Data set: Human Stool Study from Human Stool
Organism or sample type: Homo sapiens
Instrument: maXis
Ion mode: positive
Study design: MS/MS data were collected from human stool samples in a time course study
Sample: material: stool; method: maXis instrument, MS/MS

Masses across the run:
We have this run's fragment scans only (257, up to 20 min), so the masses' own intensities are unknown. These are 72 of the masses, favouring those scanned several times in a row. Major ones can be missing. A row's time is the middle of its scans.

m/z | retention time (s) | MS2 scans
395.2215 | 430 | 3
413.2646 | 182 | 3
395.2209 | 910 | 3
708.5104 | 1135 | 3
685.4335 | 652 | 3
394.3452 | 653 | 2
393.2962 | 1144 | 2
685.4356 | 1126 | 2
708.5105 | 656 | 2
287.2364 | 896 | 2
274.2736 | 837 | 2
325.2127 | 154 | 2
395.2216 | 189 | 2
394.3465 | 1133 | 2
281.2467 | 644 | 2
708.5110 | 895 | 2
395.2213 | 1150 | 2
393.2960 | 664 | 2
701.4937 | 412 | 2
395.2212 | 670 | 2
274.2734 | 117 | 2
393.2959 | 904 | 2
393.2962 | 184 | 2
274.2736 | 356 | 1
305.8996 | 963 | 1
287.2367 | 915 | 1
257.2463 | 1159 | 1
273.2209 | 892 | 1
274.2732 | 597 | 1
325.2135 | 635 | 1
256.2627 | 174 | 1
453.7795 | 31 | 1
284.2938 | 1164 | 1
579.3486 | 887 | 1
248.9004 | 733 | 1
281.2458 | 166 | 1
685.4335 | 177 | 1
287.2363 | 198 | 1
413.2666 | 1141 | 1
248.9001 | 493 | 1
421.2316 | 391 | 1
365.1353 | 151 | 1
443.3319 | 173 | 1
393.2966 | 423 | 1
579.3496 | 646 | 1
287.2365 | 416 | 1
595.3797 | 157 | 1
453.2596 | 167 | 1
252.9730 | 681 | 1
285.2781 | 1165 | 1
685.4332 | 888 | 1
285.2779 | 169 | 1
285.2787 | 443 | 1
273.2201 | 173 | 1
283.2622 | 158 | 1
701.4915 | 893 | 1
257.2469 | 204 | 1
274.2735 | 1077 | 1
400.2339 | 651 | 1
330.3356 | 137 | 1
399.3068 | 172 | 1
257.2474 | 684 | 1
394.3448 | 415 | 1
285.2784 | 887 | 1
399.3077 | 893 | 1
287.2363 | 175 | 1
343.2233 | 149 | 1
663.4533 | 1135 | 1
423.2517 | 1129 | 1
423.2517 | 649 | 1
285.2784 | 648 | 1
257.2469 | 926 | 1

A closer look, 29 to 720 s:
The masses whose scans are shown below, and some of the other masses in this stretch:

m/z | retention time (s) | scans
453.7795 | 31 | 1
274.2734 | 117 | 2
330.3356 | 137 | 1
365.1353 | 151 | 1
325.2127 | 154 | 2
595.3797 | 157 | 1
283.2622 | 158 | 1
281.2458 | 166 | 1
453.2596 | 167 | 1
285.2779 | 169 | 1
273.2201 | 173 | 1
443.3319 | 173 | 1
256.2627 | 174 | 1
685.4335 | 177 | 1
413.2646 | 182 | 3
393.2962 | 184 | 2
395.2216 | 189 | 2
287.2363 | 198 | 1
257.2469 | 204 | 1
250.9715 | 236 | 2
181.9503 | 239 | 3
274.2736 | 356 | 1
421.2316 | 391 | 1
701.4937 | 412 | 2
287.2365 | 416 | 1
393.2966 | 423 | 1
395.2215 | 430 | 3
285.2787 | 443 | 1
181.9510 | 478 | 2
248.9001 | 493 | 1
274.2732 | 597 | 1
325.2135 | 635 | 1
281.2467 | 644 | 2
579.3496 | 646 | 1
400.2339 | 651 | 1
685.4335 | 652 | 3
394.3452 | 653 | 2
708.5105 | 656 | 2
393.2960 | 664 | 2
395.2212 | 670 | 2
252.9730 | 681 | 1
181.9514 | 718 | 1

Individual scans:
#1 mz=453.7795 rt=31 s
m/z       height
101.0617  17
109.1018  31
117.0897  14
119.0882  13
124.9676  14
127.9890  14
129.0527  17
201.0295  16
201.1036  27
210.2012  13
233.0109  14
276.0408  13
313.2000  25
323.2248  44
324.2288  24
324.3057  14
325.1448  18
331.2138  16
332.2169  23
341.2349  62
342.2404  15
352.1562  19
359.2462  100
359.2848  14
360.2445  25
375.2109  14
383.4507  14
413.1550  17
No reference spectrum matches. Formula: undetermined. By mass alone: 109.1018 C8H13+, 101.0617 C5H9O2+.

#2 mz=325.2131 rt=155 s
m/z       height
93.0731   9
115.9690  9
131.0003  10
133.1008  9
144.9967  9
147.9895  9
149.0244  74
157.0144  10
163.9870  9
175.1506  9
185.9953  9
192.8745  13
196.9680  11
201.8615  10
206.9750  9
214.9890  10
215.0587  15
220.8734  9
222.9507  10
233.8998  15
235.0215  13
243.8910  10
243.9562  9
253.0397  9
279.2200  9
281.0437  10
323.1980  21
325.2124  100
Composition C20H30NaO2+; not identified further. This ion alone may not settle the call. Some main peaks are unassigned, so the spectrum may be mixed.

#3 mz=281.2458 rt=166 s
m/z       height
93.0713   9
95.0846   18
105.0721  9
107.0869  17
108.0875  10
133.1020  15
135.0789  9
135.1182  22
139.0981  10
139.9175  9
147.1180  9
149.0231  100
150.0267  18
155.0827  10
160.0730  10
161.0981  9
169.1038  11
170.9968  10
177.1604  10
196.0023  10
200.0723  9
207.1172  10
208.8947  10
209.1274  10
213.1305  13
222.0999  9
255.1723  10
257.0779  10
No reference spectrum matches. Formula: undetermined. By mass alone: 135.1182 C10H15+, 107.0869 C8H11+, 93.0713 C7H9+.

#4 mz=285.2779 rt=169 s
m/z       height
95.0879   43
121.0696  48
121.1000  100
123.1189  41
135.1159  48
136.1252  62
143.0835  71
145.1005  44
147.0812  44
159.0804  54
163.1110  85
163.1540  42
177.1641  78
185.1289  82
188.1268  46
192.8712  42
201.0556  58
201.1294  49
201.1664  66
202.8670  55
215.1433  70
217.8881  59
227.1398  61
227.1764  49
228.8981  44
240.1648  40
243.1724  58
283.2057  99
Ion formula probably C18H37O2+. Some main peaks are unassigned, so the spectrum may be mixed.

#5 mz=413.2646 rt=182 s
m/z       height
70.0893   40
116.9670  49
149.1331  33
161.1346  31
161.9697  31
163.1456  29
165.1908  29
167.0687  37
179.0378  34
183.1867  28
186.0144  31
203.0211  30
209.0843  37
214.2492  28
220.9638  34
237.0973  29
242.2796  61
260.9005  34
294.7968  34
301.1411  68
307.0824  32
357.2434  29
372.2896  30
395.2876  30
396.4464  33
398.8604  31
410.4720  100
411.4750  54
Ion formula probably C24H38NaO4+. This ion alone may not settle the call.

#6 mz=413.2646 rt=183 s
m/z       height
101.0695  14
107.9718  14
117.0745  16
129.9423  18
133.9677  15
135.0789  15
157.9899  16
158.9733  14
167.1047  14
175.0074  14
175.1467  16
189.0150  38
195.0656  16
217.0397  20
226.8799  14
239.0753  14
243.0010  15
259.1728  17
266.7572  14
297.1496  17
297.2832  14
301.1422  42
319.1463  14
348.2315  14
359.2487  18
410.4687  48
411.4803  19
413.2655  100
Ion formula probably C24H38NaO4+. This ion alone may not settle the call. Some main peaks are unassigned, so the spectrum may be mixed.

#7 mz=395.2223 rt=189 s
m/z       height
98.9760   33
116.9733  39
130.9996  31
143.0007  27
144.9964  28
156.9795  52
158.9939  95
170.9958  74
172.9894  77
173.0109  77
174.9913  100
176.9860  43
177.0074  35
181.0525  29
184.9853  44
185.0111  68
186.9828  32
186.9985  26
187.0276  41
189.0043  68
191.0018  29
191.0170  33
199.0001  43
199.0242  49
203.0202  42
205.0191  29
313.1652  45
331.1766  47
Likely metal adduct ion. A better scan would help confirm this.

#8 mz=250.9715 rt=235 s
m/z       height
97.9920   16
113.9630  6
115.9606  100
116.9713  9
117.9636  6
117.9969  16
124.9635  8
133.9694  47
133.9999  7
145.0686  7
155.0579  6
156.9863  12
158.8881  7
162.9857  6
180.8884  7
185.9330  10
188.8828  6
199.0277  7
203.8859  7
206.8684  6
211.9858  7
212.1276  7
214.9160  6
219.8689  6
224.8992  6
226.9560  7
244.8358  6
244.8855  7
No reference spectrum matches. Ranked ion formulas (unconfirmed): C7H8ClN2O2S2+ 0.17.

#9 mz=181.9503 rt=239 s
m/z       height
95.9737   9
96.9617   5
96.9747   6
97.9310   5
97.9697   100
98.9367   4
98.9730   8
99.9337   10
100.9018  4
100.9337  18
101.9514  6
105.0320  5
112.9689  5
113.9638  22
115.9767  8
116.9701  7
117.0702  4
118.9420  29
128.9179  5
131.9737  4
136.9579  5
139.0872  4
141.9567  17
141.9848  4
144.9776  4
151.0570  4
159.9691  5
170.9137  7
Likely inorganic or metal-containing ion.

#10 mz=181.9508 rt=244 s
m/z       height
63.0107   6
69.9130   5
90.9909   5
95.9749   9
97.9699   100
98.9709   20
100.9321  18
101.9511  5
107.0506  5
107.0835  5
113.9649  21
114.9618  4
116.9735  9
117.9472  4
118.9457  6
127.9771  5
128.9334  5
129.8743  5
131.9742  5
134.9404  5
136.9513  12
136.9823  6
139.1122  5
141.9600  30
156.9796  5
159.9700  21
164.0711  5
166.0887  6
Likely inorganic or metal-containing ion.

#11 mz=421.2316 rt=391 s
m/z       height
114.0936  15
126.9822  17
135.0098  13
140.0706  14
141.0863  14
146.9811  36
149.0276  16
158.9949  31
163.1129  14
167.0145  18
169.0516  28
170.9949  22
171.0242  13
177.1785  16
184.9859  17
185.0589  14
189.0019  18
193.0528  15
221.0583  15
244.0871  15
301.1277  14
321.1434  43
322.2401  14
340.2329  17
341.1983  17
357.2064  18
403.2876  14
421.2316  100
Composition C18H39NaO7P+; not identified further. A better scan would help confirm this.

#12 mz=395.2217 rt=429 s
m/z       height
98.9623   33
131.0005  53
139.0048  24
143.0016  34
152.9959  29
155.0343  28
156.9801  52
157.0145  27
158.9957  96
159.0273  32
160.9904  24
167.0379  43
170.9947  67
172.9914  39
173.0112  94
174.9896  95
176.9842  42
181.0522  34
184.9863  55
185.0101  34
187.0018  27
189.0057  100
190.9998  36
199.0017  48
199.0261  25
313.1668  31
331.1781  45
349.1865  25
Likely metal adduct ion. A better scan would help confirm this.

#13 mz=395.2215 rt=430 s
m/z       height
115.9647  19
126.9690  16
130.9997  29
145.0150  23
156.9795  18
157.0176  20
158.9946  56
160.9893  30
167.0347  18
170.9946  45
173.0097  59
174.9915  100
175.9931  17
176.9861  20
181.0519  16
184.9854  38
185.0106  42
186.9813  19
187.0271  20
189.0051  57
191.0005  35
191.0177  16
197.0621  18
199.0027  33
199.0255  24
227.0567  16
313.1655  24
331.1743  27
Likely metal adduct ion. A better scan would help confirm this.

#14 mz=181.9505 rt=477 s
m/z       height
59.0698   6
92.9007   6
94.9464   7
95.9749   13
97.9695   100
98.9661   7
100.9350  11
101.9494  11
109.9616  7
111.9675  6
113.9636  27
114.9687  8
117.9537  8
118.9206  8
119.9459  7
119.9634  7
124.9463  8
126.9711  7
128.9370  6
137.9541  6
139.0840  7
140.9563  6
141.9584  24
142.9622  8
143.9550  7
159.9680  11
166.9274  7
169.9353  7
Likely inorganic or metal-containing ion. A better scan would help confirm this.

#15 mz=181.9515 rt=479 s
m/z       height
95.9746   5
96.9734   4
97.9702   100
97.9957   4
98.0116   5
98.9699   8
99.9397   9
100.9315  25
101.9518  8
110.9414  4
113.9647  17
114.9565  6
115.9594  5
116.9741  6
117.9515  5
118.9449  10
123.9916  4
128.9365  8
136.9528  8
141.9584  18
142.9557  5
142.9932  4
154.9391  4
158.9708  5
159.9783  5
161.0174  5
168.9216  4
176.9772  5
Likely inorganic or metal-containing ion.

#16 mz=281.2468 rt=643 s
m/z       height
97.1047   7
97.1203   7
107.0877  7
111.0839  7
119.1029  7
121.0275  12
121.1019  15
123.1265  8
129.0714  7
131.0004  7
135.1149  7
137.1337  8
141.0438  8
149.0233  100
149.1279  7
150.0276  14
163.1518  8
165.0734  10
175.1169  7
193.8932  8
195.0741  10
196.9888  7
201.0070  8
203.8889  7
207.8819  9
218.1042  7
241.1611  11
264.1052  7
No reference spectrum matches. Formula: undetermined. By mass alone: 137.1337 C10H17+, 121.1019 C9H13+.

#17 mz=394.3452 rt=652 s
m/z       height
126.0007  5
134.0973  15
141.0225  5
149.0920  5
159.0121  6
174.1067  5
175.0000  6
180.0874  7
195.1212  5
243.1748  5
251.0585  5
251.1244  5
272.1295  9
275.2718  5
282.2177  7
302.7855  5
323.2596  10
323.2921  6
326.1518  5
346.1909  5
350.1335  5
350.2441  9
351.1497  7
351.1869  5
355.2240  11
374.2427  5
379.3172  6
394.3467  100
Ion formula probably C28H44N+. This spectrum alone may not be enough to confirm it.

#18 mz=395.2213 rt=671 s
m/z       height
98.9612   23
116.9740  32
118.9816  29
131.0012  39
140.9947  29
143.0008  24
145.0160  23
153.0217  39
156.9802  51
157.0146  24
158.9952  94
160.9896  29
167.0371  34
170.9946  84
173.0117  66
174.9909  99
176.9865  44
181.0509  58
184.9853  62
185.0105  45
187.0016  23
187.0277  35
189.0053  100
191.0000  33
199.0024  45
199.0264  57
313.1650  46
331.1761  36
Likely metal adduct ion. A better scan would help confirm this.

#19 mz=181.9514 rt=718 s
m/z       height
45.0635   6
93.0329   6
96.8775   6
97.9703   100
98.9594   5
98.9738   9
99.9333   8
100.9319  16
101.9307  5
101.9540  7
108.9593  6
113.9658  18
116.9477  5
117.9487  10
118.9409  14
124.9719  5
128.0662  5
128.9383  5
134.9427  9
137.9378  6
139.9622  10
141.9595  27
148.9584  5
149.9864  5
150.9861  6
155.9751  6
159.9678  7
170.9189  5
Likely inorganic or metal-containing ion.

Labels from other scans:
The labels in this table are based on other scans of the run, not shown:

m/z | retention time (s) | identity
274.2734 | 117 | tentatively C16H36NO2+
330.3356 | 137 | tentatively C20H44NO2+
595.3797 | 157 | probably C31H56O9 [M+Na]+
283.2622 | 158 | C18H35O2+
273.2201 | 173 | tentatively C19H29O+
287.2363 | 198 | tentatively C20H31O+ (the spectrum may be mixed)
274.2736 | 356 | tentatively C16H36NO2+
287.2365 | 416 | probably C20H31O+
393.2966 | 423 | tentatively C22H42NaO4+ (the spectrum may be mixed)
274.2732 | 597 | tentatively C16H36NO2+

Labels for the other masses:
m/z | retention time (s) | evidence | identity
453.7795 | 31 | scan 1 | unknown
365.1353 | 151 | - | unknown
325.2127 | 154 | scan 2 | probably C20H30NaO2+ (the spectrum may be mixed)
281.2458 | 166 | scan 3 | unknown
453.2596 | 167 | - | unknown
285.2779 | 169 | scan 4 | tentatively C18H37O2+ (the spectrum may be mixed)
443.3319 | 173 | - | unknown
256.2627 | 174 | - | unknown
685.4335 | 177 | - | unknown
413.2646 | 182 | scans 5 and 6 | tentatively C24H38NaO4+
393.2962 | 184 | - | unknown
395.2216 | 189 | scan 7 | probably a metal adduct ion
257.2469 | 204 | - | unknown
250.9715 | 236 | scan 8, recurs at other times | unknown (perhaps background, or a peak's tail)
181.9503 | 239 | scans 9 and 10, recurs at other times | probably an inorganic or metal-containing ion (perhaps background, or a peak's tail)
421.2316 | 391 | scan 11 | probably C18H39NaO7P+
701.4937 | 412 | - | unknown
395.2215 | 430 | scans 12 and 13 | probably a metal adduct ion
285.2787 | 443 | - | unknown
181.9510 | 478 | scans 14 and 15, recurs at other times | probably an inorganic or metal-containing ion (perhaps background, or a peak's tail)
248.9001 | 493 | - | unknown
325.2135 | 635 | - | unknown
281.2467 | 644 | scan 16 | unknown
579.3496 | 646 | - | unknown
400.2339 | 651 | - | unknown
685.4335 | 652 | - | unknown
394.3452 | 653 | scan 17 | tentatively C28H44N+
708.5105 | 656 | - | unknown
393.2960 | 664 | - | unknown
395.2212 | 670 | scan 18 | probably a metal adduct ion
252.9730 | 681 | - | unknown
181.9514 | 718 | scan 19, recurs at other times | probably an inorganic or metal-containing ion (perhaps background, or a peak's tail)